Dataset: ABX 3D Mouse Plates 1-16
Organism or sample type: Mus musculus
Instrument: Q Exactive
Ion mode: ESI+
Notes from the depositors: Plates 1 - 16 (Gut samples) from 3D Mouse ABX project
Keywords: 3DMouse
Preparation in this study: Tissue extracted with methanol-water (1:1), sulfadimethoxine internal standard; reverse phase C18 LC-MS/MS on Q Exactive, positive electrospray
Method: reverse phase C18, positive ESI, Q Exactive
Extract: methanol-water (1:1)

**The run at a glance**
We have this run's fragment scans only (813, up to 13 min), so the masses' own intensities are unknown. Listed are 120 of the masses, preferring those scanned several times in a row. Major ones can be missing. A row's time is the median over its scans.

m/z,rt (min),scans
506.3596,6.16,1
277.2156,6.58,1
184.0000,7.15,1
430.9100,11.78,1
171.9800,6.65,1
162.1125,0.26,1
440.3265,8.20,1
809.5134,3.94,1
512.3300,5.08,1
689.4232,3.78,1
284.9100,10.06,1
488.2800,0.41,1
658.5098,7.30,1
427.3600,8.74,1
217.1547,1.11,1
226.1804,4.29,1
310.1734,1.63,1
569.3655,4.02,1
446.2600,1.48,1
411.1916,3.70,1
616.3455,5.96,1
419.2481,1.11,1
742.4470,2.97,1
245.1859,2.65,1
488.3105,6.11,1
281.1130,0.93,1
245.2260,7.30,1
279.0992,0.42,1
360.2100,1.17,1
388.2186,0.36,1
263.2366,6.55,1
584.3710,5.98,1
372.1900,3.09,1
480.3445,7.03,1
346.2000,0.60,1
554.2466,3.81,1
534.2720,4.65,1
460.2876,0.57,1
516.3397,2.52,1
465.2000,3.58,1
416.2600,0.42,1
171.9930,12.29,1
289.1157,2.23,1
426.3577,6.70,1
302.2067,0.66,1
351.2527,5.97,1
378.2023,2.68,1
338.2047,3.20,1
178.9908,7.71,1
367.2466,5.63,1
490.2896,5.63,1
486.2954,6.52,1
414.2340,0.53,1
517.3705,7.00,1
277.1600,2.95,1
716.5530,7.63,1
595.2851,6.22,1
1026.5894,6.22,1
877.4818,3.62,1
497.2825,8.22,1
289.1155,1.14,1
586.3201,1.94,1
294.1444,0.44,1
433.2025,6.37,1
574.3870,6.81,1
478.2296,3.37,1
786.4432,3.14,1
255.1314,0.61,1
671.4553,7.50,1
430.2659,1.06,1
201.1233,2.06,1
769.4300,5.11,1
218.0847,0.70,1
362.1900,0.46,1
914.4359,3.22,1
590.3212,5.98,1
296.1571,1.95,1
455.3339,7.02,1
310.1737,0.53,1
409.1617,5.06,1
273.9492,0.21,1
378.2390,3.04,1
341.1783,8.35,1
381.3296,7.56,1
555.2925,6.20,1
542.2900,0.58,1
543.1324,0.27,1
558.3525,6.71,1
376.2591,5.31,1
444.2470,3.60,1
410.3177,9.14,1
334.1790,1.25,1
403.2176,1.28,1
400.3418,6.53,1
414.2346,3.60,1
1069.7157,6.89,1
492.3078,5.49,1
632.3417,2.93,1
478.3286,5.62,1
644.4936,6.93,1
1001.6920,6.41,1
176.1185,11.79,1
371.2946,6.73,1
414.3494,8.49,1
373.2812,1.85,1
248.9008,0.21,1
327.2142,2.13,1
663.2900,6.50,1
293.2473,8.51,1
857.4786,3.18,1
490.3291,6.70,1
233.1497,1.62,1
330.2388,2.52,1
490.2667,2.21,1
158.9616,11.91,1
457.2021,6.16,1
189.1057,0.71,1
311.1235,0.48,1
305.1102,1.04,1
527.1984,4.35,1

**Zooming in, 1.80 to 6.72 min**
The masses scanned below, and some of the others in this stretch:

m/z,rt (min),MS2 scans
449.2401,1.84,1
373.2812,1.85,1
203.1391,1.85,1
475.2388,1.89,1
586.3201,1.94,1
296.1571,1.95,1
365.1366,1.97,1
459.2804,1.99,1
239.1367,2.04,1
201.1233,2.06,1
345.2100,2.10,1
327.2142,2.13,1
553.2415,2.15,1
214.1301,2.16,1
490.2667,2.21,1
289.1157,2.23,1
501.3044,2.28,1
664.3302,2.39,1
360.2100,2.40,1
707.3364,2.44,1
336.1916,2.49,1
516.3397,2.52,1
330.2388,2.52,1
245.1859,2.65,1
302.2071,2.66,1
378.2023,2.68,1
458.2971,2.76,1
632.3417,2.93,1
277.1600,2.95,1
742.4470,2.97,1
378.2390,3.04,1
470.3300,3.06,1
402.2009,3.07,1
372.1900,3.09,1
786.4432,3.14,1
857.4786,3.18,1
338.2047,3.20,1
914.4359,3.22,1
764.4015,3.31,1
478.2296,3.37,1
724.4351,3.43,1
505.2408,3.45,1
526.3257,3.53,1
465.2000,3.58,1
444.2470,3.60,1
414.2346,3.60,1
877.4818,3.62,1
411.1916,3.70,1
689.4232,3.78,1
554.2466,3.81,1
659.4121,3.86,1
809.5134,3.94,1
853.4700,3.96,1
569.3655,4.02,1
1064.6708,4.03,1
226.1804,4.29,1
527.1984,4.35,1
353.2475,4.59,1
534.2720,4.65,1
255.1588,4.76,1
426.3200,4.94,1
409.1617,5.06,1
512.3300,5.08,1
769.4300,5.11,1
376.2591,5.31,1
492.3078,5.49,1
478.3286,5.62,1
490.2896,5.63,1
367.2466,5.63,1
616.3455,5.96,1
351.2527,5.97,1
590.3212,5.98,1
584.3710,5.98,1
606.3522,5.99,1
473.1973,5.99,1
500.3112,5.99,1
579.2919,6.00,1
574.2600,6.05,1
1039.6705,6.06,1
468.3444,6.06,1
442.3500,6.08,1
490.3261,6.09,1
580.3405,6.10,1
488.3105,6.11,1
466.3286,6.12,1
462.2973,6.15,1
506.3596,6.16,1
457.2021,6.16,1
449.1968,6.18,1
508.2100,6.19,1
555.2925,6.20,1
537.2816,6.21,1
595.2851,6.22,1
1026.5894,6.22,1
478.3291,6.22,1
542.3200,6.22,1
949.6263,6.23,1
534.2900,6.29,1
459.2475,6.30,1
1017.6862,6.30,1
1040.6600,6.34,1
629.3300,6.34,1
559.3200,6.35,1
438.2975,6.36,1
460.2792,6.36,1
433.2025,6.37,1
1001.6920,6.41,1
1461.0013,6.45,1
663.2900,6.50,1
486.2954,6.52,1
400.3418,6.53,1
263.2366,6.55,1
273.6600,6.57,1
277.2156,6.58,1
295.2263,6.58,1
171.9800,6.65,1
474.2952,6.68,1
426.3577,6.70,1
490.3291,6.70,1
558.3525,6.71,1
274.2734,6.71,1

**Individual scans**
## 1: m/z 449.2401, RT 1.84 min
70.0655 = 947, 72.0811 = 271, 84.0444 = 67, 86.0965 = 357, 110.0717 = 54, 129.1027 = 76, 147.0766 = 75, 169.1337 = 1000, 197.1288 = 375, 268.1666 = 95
C22H33N4O6+; most likely C22H32N4O6 as [M+H]+. No structure assigned. Estimated probability 0.99. Class: Polypeptides.
Possible structures for C22H32N4O6 [M+H]+ (probability):
CC(NC(=O)C(NC(=O)C1CCCN1)C(C)C)C(=O)NC(Cc1ccc(O)cc1)C(=O)O (in silico), p=22%
none of these, p=78%
Annotated peaks:
268.1666 = C13H22N3O3+
197.1288 = C10H17N2O2+
169.1337 = C9H17N2O+
147.0766 = C5H11N2O3+
129.1027 = C6H13N2O+
110.0717 = C5H8N3+
86.0965 = C5H12N+
84.0444 = C4H6NO+
72.0811 = C4H10N+
70.0655 = C4H8N+

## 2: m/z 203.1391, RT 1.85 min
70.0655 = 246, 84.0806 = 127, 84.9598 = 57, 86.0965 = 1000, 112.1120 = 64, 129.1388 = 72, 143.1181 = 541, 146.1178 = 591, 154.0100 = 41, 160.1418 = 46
Composition C9H19N2O3+; not identified further. Estimated probability 1.00. Class: Carboxylic acids and derivatives.
Annotated peaks:
146.1178 = C7H16NO2+
143.1181 = C7H15N2O+
129.1388 = C7H17N2+
112.1120 = C7H14N+
86.0965 = C5H12N+
84.0806 = C5H10N+
70.0655 = C4H8N+

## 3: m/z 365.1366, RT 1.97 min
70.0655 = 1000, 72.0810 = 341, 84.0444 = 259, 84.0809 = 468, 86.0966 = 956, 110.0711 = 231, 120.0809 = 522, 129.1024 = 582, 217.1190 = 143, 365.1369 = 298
Low-mass fragments fit 129.1024 C6H13N2O+, 120.0809 C8H10N+, 110.0711 C5H8N3+, 86.0966 C5H12N+, 84.0809 C5H10N+, 84.0444 C4H6NO+, 72.0810 C4H10N+, 70.0655 C4H8N+. Commonly read as 120.0809 (phenylalanine immonium), 110.0711 (histidine immonium), 86.0966 (leucine or isoleucine immonium), though other structures fit. No confident formula. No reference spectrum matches.

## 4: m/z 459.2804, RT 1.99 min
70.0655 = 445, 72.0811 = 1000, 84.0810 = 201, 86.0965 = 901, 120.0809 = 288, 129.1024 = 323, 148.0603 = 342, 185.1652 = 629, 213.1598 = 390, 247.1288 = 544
C21H39N4O7+; most likely C21H38N4O7 as [M+H]+. No structure assigned. Estimated probability 0.99. Class: Polypeptides.
Annotated peaks:
247.1288 = C10H19N2O5+
213.1598 = C11H21N2O2+
185.1652 = C10H21N2O+
148.0603 = C5H10NO4+
129.1024 = C6H13N2O+
120.0809 = C8H10N+
86.0965 = C5H12N+
84.0810 = C5H10N+
72.0811 = C4H10N+
70.0655 = C4H8N+

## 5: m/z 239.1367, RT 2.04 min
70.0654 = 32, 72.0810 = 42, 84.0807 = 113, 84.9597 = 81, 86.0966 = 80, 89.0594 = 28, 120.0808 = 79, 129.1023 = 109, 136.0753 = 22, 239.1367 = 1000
C10H20N2NaO3+; most likely C10H20N2O3 as [M+Na]+. No structure assigned. Estimated probability 0.91. Class: Carboxylic acids and derivatives. This ion alone may not settle the call.
Annotated peaks:
239.1367 = precursor
136.0753 = C8H10NO+
129.1023 = C6H13N2O+
120.0808 = C8H10N+
89.0594 = C4H9O2+
86.0966 = C5H12N+
84.0807 = C5H10N+
72.0810 = C4H10N+
70.0654 = C4H8N+

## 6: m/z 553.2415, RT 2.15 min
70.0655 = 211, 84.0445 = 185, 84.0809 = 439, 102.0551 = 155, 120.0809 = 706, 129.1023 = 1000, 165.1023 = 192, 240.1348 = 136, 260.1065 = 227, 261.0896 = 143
Composition C24H37N6O7S+; not identified further. Estimated probability 0.99. Class: Polypeptides.
Annotated peaks:
240.1348 = C11H18N3O3+
165.1023 = C9H13N2O+
129.1023 = C6H13N2O+
120.0809 = C8H10N+
102.0551 = C4H8NO2+
84.0809 = C5H10N+
84.0445 = C4H6NO+
70.0655 = C4H8N+

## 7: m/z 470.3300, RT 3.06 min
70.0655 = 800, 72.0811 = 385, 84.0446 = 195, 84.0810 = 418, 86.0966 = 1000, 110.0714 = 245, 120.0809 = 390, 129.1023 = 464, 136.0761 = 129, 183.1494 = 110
Low-mass fragments fit 136.0761 C8H10NO+, 129.1023 C6H13N2O+, 120.0809 C8H10N+, 110.0714 C5H8N3+, 86.0966 C5H12N+, 84.0810 C5H10N+, 84.0446 C4H6NO+, 72.0811 C4H10N+, 70.0655 C4H8N+. Commonly read as 120.0809 (phenylalanine immonium), 110.0714 (histidine immonium), 86.0966 (leucine or isoleucine immonium), though other structures fit. No confident formula. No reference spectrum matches.

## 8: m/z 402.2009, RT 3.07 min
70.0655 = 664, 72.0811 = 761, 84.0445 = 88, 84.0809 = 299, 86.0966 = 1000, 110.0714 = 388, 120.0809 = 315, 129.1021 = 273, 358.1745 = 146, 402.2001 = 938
Ion formula probably C19H29N3NaO5+. This ion alone may not settle the call. Estimated probability 0.56.
Annotated peaks:
402.2001 = precursor
358.1745 = C17H25N3NaO4+
129.1021 = C6H13N2O+
120.0809 = C8H10N+
110.0714 = C5H8N3+
86.0966 = C5H12N+
84.0809 = C5H10N+
84.0445 = C4H6NO+
72.0811 = C4H10N+
70.0655 = C4H8N+

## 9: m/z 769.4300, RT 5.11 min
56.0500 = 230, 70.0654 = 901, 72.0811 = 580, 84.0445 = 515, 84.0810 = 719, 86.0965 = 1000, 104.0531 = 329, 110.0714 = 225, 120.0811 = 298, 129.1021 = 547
Low-mass fragments fit 129.1021 C6H13N2O+, 120.0811 C8H10N+, 110.0714 C5H8N3+, 86.0965 C5H12N+, 84.0810 C5H10N+, 84.0445 C4H6NO+, 72.0811 C4H10N+, 70.0654 C4H8N+, 56.0500 C3H6N+. Commonly read as 120.0811 (phenylalanine immonium), 110.0714 (histidine immonium), 86.0965 (leucine or isoleucine immonium), though other structures fit. No confident formula. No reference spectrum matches.

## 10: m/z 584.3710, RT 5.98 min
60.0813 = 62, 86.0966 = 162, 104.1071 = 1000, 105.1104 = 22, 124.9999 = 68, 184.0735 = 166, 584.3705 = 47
Ion formula probably C31H55NO7P+. Estimated probability 0.78. Class: Glycerophospholipids.
Annotated peaks:
584.3705 = precursor
184.0735 = C5H15NO4P+
124.9999 = C2H6O4P+
104.1071 = C5H14NO+
86.0966 = C5H12N+
60.0813 = C3H10N+

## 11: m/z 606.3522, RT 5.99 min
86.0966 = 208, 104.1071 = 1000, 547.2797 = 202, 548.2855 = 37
A weak lead: LPC 23:5, C31H54NO7P, [M+Na]+. Estimated probability 0.53.
Annotated peaks:
547.2797 = C28H45NaO7P+
104.1071 = C5H14NO+
86.0966 = C5H12N+

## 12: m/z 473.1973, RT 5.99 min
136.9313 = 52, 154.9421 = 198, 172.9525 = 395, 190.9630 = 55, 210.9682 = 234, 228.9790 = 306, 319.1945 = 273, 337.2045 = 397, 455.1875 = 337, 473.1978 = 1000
Mass differences fit H2O to 455.1875. No confident formula. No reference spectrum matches.

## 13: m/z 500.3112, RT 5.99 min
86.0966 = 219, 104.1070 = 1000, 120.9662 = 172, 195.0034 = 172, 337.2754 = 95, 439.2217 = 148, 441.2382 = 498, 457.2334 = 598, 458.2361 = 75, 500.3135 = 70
A weak lead: LPC O-16:2, C24H48NO6P, [M+Na]+. Estimated probability 0.59.
Annotated peaks:
500.3135 = precursor
441.2382 = C21H39NaO6P+
195.0034 = C3H9NaO6P+
104.1070 = C5H14NO+
86.0966 = C5H12N+

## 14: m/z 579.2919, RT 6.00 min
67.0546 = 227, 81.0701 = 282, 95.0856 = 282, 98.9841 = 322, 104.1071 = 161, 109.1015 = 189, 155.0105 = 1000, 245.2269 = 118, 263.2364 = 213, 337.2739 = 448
Ion formula probably C27H48O11P+. Estimated probability 0.81. Class: Glycerophospholipids.
Annotated peaks:
337.2739 = C21H37O3+
263.2364 = C18H31O+
245.2269 = C18H29+
155.0105 = C3H8O5P+
109.1015 = C8H13+
98.9841 = H4O4P+
95.0856 = C7H11+
81.0701 = C6H9+
67.0546 = C5H7+

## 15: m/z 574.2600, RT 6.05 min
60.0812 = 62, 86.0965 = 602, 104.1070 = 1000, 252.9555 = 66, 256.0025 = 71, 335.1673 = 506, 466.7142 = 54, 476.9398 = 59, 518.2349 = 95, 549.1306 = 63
Low-mass fragments fit 104.1070 C5H14NO+, 86.0965 C5H12N+, 60.0812 C3H10N+. Commonly read as 104.1070 (choline), 86.0965 (leucine or isoleucine immonium), though other structures fit. No confident formula. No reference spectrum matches.

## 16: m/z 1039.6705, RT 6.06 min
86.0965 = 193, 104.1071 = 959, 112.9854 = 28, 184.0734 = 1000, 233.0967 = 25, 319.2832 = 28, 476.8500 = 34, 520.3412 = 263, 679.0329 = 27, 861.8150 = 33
Ion formula probably C52H101N2O14P2+. Estimated probability 0.80.
Annotated peaks:
184.0734 = C5H15NO4P+
104.1071 = C5H14NO+
86.0965 = C5H12N+

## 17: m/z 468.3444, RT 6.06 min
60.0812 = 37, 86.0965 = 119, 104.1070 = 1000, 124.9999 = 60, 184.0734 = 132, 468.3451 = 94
Probably LPC O-15:0, C23H50NO6P, as [M+H]+. Estimated probability 0.84.
Annotated peaks:
468.3451 = precursor
184.0734 = C5H15NO4P+
124.9999 = C2H6O4P+
104.1070 = C5H14NO+
86.0965 = C5H12N+

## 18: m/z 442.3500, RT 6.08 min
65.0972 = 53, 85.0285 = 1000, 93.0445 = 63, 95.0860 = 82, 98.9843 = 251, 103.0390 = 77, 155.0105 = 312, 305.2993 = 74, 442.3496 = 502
Low-mass fragments fit 103.0390 C4H7O3+, 95.0860 C7H11+, 93.0445 C5H5N2+, 85.0285 C4H5O2+. Ranked ion formulas (unconfirmed): C23H49NNaO5+, score 0.11. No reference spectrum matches.

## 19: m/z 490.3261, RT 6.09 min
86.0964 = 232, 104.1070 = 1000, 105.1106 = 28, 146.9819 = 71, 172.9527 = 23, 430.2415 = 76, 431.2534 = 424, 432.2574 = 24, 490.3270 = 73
Comes out with scan 17, and together they fit one molecule, C23H50NO6P, as [M+H]+ there and [M+Na]+ here. Probably LPC O-15:0, C23H50NO6P, as [M+Na]+. Estimated probability 0.72.
Annotated peaks:
490.3270 = precursor
431.2534 = C20H41NaO6P+
146.9819 = C2H5NaO4P+
104.1070 = C5H14NO+
86.0964 = C5H12N+

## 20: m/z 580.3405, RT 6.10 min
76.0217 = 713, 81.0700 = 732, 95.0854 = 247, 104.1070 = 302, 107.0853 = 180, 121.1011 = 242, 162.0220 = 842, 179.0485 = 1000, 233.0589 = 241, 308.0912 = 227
C30H50N3O6S+; most likely C30H49N3O6S as [M+H]+. No structure assigned. Estimated probability 0.88. Class: Carboxylic acids and derivatives.
Possible structures for C30H49N3O6S [M+H]+ (probability):
CC(C)=CCCC(C)=CCCC(C)=CCCC(C)=CCSCC(NC(=O)CCC(N)C(=O)O)C(=O)NCC(=O)O, p=47%
CC(C)=CCCC(C)=CCCC(C)=CCCC(C)=CCNC(CCC(=O)NC(CS)C(=O)NCC(=O)O)C(=O)O, p=14%
none of these, p=39%
Annotated peaks:
233.0589 = C8H13N2O4S+
162.0220 = C5H8NO3S+
121.1011 = C9H13+
107.0853 = C8H11+
104.1070 = C5H14NO+
95.0854 = C7H11+
81.0700 = C6H9+
76.0217 = C2H6NS+

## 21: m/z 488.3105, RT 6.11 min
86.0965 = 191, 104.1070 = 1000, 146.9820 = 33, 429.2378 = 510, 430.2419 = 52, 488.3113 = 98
C23H48NNaO6P+; most likely C23H48NO6P as [M+Na]+. No structure assigned. Estimated probability 0.97. Class: Glycerophospholipids.
Annotated peaks:
488.3113 = precursor
429.2378 = C20H39NaO6P+
104.1070 = C5H14NO+
86.0965 = C5H12N+

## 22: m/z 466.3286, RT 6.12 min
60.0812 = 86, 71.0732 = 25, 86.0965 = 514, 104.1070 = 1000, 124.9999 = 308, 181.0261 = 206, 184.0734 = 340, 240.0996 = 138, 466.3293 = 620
Elutes with scan 21, and the two masses fit one molecule, C23H48NO6P, as [M+Na]+ there and [M+H]+ here. [M+H]+ of LPC O-15:1, C23H48NO6P. Estimated probability 0.99.
Annotated peaks:
466.3293 = precursor
240.0996 = C8H19NO5P+
184.0734 = C5H15NO4P+
181.0261 = C5H10O5P+
124.9999 = C2H6O4P+
104.1070 = C5H14NO+
86.0965 = C5H12N+
60.0812 = C3H10N+

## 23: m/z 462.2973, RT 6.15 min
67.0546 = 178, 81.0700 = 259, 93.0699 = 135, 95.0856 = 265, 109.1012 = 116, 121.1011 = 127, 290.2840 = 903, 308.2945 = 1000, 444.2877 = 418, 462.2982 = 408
Probably LPE O-18:3, C23H44NO6P, as [M+H]+. Estimated probability 0.85.
Annotated peaks:
462.2982 = precursor
444.2877 = C23H43NO5P+
308.2945 = C20H38NO+
290.2840 = C20H36N+
121.1011 = C9H13+
109.1012 = C8H13+
95.0856 = C7H11+
93.0699 = C7H9+
81.0700 = C6H9+
67.0546 = C5H7+

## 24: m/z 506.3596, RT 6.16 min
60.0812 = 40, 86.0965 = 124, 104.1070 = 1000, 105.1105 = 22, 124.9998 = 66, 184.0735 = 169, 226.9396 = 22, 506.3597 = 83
Probably LPC O-18:2, C26H52NO6P, as [M+H]+. Estimated probability 0.78.
Annotated peaks:
506.3597 = precursor
184.0735 = C5H15NO4P+
124.9998 = C2H6O4P+
104.1070 = C5H14NO+
86.0965 = C5H12N+
60.0812 = C3H10N+

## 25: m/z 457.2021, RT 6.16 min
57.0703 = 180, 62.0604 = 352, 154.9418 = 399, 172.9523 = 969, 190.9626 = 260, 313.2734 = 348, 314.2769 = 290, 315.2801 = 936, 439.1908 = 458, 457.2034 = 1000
Low-mass fragments fit 62.0604 C2H8NO+, 57.0703 C4H9+. No confident formula. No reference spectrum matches.

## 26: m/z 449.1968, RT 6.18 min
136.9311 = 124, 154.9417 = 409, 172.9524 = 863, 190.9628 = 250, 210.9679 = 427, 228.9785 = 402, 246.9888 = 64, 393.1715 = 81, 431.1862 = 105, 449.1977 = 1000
Mass differences fit H2O to 431.1862. Ranked ion formulas (unconfirmed): C22H34NaO6S+, score 0.19. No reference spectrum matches.

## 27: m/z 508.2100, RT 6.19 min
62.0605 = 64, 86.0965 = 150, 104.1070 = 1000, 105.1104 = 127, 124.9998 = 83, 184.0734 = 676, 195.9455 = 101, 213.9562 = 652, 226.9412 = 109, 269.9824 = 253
Low-mass fragments fit 104.1070 C5H14NO+, 86.0965 C5H12N+, 62.0605 C2H8NO+. Commonly read as 104.1070 (choline), though other structures fit. No confident formula. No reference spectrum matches.

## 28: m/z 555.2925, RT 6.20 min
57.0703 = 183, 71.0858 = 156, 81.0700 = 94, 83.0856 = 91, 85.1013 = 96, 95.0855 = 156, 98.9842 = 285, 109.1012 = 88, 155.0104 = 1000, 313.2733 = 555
Probably LPI 16:0, C25H49O12P, as [M+H-H2O]+. Estimated probability 0.83.
Annotated peaks:
313.2733 = C19H37O3+
155.0104 = C3H8O5P+
109.1012 = C8H13+
98.9842 = H4O4P+
95.0855 = C7H11+
85.1013 = C6H13+
83.0856 = C6H11+
81.0700 = C6H9+
71.0858 = C5H11+
57.0703 = C4H9+

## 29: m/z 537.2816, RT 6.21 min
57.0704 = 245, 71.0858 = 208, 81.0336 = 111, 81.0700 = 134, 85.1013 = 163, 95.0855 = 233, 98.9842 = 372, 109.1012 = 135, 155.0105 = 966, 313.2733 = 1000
Elutes with scan 28, and together they fit one molecule, C25H49O12P, as [M+H-H2O]+ there and [M+H-2H2O]+ here. A weak lead: LPI 16:0, C25H49O12P, [M+H-2H2O]+. This ion alone may not settle the call. Estimated probability 0.53.
Annotated peaks:
313.2733 = C19H37O3+
155.0105 = C3H8O5P+
109.1012 = C8H13+
98.9842 = H4O4P+
95.0855 = C7H11+
85.1013 = C6H13+
81.0700 = C6H9+
81.0336 = C5H5O+
71.0858 = C5H11+
57.0704 = C4H9+

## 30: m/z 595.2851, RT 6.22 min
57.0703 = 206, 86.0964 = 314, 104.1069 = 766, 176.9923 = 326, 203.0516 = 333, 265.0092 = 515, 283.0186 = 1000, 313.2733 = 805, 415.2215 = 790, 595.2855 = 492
Mass differences fit C6H12O6 to 415.2215. Low-mass fragments fit 104.1069 C5H14NO+, 86.0964 C5H12N+, 57.0703 C4H9+. Commonly read as 104.1069 (choline), 86.0964 (leucine or isoleucine immonium), though other structures fit. No confident formula. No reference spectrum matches.

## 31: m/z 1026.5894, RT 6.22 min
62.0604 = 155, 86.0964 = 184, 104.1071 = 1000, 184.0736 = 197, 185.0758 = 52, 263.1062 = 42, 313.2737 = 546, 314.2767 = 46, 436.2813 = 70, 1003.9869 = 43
Low-mass fragments fit 104.1071 C5H14NO+, 86.0964 C5H12N+, 62.0604 C2H8NO+. Commonly read as 104.1071 (choline), though other structures fit. No confident formula. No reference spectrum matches.

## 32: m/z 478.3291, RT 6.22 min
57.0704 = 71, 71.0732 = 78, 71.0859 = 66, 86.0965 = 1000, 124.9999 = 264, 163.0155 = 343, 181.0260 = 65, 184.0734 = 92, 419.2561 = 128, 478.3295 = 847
Probably LPC 16:0, C24H50NO7P, as [M+H-H2O]+. Estimated probability 0.73.
Annotated peaks:
478.3295 = precursor
419.2561 = C21H40O6P+
184.0734 = C5H15NO4P+
181.0260 = C5H10O5P+
163.0155 = C5H8O4P+
124.9999 = C2H6O4P+
86.0965 = C5H12N+
71.0859 = C5H11+
57.0704 = C4H9+

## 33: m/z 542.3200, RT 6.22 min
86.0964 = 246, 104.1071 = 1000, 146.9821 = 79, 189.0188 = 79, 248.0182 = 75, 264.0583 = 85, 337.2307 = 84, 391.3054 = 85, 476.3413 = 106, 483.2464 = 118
A weak lead: LPC 18:2, C26H50NO7P, [M+Na]+. Estimated probability 0.69.
Annotated peaks:
146.9821 = C2H5NaO4P+
104.1071 = C5H14NO+
86.0964 = C5H12N+

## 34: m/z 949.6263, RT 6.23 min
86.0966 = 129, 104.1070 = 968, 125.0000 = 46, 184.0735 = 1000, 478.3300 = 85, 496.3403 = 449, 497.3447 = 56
Low-mass fragments fit 104.1070 C5H14NO+, 86.0966 C5H12N+. Commonly read as 104.1070 (choline), though other structures fit. No confident formula. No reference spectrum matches.

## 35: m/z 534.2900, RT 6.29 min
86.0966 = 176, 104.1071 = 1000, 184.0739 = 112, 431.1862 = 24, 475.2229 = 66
Low-mass fragments fit 104.1071 C5H14NO+, 86.0966 C5H12N+. Commonly read as 104.1071 (choline), though other structures fit. Ranked ion formulas (unconfirmed): C25H44NO11+, score 0.69. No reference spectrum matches.

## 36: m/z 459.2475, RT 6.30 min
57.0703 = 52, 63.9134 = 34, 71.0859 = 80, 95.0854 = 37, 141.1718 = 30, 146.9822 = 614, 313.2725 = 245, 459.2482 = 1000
Ion formula probably C21H41NaO7P+. Estimated probability 0.59. Class: Glycerophospholipids.
Possible structures for C21H41O7P [M+Na]+ (probability):
CCCCCCCCCCCCCCCC(=O)OCC(O)COP1(=O)OCCO1 (in silico), p=12%
none of these, p=88%
Annotated peaks:
459.2482 = precursor
146.9822 = C2H5NaO4P+
95.0854 = C7H11+
71.0859 = C5H11+
57.0703 = C4H9+

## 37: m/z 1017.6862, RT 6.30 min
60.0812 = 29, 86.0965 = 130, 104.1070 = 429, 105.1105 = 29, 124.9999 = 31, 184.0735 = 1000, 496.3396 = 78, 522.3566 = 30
Low-mass fragments fit 104.1070 C5H14NO+, 86.0965 C5H12N+. Commonly read as 104.1070 (choline), though other structures fit. No confident formula. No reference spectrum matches.

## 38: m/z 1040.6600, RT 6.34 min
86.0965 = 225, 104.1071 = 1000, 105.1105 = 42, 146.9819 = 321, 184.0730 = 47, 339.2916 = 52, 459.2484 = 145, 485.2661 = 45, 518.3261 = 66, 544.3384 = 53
Low-mass fragments fit 104.1071 C5H14NO+, 86.0965 C5H12N+. Commonly read as 104.1071 (choline), though other structures fit. No confident formula. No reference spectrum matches.

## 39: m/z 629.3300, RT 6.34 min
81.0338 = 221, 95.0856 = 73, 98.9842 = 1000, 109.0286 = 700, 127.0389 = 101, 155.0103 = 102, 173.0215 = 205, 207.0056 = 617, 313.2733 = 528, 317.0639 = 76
Ranked ion formulas (unconfirmed): C28H54O13P+, score 0.66; C33H50NaO10+, score 0.16; C29H50N4O9P+, score 0.09. If right, neutral C28H53O13P, [M+H]+. Under C28H54O13P+: assigned product ions: 317.0639 C9H18O10P+, 313.2733 C19H37O3+, 207.0056 C6H8O6P+, 173.0215 C3H10O6P+, 155.0103 C3H8O5P+, 127.0389 C6H7O3+, 109.0286 C6H5O2+, 98.9842 H4O4P+, 95.0856 C7H11+, 81.0338 C5H5O+. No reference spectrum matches.

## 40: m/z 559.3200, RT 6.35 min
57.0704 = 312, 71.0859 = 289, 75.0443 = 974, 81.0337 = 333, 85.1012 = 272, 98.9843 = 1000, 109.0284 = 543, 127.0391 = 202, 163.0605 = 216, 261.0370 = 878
Low-mass fragments fit 163.0605 C6H11O5+, 127.0391 C6H7O3+, 109.0284 C6H5O2+, 85.1012 C6H13+, 81.0337 C5H5O+, 75.0443 C3H7O2+, 71.0859 C5H11+, 57.0704 C4H9+. Commonly read as 163.0605 (hexose oxonium), though other structures fit. No confident formula. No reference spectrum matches.

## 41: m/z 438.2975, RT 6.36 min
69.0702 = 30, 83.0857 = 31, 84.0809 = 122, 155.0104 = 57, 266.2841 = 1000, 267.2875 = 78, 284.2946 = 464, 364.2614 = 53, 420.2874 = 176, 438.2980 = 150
Lipid LPE O-16:1 (C21H44NO6P, [M+H]+), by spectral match. Class: ether lysophosphatidylethanolamine.
Annotated peaks:
438.2980 = precursor
420.2874 = C21H43NO5P+
364.2614 = C18H39NO4P+
284.2946 = C18H38NO+
266.2841 = C18H36N+
155.0104 = C3H8O5P+
84.0809 = C5H10N+
83.0857 = C6H11+

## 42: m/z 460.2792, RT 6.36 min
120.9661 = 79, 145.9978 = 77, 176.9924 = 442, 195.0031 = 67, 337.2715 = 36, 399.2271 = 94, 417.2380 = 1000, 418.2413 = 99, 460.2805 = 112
Appears at about the same time as scan 41, and the two masses fit one molecule, C21H44NO6P, as [M+H]+ there and [M+Na]+ here. A weak lead: LPE O-16:1, C21H44NO6P, [M+Na]+. Estimated probability 0.54.
Annotated peaks:
460.2805 = precursor
417.2380 = C19H39NaO6P+
399.2271 = C19H37NaO5P+
195.0031 = C3H9NaO6P+
176.9924 = C3H7NaO5P+
145.9978 = C2H6NNaO3P+

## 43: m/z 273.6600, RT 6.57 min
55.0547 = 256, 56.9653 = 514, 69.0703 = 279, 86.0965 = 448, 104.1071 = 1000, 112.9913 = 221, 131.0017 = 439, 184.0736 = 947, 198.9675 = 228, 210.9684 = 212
Low-mass fragments fit 69.0703 C5H9+, 55.0547 C4H7+. No confident formula. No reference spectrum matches.

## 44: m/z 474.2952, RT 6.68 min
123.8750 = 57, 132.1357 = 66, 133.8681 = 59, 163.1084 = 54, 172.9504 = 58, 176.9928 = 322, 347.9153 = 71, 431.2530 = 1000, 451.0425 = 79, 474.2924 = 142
Ion formula probably C22H46NNaO6P+. Estimated probability 0.83.
Annotated peaks:
474.2924 = precursor
431.2530 = C20H41NaO6P+
176.9928 = C3H7NaO5P+

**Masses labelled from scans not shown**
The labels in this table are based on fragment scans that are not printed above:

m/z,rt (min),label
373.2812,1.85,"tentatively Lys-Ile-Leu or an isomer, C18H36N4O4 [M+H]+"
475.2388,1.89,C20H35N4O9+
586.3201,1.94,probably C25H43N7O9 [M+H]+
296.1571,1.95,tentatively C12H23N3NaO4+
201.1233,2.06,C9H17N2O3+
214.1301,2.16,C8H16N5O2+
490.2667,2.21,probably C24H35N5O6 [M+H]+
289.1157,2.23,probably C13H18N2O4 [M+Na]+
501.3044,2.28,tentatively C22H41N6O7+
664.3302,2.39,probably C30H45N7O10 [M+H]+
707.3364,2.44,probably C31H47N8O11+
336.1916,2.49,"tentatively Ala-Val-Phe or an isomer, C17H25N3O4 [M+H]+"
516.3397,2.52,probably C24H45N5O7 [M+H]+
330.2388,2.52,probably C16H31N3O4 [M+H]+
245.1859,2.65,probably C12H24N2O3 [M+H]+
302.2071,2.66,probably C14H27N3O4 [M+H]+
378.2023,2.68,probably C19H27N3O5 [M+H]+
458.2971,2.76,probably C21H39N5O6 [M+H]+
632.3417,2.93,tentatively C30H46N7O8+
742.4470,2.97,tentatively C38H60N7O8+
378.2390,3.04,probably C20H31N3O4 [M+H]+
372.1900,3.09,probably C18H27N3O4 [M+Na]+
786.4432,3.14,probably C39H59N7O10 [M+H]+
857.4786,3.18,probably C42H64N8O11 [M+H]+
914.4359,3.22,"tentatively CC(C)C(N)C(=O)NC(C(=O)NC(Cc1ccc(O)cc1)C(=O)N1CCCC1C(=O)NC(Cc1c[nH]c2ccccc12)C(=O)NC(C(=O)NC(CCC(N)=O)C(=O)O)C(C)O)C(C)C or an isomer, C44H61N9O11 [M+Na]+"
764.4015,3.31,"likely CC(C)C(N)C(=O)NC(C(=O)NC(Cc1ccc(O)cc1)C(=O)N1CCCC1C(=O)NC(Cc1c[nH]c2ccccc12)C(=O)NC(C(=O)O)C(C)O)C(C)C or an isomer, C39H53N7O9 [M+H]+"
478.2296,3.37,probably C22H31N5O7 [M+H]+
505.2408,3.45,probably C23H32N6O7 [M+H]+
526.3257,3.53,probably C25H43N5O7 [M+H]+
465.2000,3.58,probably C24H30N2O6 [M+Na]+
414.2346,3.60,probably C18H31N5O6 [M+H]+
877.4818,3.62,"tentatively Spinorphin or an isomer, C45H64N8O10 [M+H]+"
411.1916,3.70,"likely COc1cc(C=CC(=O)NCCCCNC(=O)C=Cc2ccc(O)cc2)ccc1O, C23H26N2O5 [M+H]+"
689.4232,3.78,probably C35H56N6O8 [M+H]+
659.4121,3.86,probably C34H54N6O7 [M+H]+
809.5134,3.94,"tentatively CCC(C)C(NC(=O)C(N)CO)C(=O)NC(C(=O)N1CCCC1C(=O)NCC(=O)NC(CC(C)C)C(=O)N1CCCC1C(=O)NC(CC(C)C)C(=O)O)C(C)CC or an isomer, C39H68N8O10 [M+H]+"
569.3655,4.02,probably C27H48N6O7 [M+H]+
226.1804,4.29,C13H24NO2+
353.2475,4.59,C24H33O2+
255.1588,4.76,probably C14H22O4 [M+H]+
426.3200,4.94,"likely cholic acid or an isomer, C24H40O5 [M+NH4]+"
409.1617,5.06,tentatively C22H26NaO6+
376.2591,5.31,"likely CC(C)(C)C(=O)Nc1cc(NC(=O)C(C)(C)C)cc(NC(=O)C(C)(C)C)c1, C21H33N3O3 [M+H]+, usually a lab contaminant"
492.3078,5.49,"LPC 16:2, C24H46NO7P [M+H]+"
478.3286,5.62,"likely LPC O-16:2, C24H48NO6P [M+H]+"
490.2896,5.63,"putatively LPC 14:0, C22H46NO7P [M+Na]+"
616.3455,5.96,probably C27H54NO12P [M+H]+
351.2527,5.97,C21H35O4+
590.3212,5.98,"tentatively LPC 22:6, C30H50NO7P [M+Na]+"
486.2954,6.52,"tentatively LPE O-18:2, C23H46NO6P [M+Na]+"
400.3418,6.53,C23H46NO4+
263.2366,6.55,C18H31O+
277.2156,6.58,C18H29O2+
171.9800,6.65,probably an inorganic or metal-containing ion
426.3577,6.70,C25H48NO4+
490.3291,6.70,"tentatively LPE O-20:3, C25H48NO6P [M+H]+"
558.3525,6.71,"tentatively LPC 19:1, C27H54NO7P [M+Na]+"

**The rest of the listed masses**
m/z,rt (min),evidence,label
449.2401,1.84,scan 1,probably C22H32N4O6 [M+H]+
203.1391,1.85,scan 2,C9H19N2O3+
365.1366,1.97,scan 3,unknown
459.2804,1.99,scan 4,probably C21H38N4O7 [M+H]+
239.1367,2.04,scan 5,probably C10H20N2O3 [M+Na]+
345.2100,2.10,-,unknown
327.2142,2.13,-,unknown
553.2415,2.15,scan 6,C24H37N6O7S+
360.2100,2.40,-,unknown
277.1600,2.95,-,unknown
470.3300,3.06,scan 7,unknown
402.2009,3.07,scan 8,tentatively C19H29N3NaO5+
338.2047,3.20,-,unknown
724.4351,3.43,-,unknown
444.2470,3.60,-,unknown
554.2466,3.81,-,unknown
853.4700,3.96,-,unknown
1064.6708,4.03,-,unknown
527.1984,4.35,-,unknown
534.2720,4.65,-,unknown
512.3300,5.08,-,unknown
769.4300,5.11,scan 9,unknown
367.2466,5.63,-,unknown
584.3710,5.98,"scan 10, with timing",probably [M+H]+ of the molecule that gives 606.3522 (tentatively LPC 23:5)
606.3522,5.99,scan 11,"tentatively LPC 23:5, C31H54NO7P [M+Na]+"
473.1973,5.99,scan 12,unknown
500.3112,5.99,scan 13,"tentatively LPC O-16:2, C24H48NO6P [M+Na]+"
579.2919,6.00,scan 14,tentatively C27H48O11P+
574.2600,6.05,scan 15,unknown
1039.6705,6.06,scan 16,tentatively C52H101N2O14P2+
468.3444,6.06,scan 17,"likely LPC O-15:0, C23H50NO6P [M+H]+"
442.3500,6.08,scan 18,unknown
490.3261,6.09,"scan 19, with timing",probably [M+Na]+ of the molecule that gives 468.3444 (likely LPC O-15:0)
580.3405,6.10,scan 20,probably C30H49N3O6S [M+H]+
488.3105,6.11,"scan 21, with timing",probably [M+Na]+ of the molecule that gives 466.3286 (LPC O-15:1)
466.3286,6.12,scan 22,"LPC O-15:1, C23H48NO6P [M+H]+"
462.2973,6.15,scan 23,"likely LPE O-18:3, C23H44NO6P [M+H]+"
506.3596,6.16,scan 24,"likely LPC O-18:2, C26H52NO6P [M+H]+"
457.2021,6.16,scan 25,unknown
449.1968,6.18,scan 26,unknown
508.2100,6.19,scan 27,unknown
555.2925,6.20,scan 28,"likely LPI 16:0, C25H49O12P [M+H-H2O]+"
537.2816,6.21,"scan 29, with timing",probably [M+H-2H2O]+ of the molecule that gives 555.2925 (likely LPI 16:0)
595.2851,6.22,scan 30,unknown
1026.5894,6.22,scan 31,unknown
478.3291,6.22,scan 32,"likely LPC 16:0, C24H50NO7P [M+H-H2O]+"
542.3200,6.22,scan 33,"tentatively LPC 18:2, C26H50NO7P [M+Na]+"
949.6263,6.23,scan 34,unknown
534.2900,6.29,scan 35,unknown
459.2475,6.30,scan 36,tentatively C21H41NaO7P+
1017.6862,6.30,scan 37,unknown
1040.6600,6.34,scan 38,unknown
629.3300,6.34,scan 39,unknown
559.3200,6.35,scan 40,unknown
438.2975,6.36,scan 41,"putatively LPE O-16:1, C21H44NO6P [M+H]+"
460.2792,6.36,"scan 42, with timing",probably [M+Na]+ of the molecule that gives 438.2975 (putatively LPE O-16:1)
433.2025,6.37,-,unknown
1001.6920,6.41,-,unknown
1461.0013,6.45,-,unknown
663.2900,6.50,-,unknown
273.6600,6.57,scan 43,unknown
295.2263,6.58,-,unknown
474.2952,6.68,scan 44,tentatively C22H46NNaO6P+
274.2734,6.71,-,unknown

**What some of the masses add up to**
- At 5.99 min, 2 masses probably come from one molecule, tentatively LPC 23:5 (C31H54NO7P): 606.3522 [M+Na]+ and 584.3710 [M+H]+.
- At 6.06 min, 2 masses probably come from one molecule, likely LPC O-15:0 (C23H50NO6P): 468.3444 [M+H]+ and 490.3261 [M+Na]+.
- At 6.12 min, 2 masses probably come from one molecule, LPC O-15:1 (C23H48NO6P): 466.3286 [M+H]+ and 488.3105 [M+Na]+.
- At 6.20 min, 2 masses probably come from one molecule, likely LPI 16:0 (C25H49O12P): 555.2925 [M+H-H2O]+ and 537.2816 [M+H-2H2O]+.
- At 6.36 min, 2 masses probably come from one molecule, putatively LPE O-16:1 (C21H44NO6P): 438.2975 [M+H]+ and 460.2792 [M+Na]+.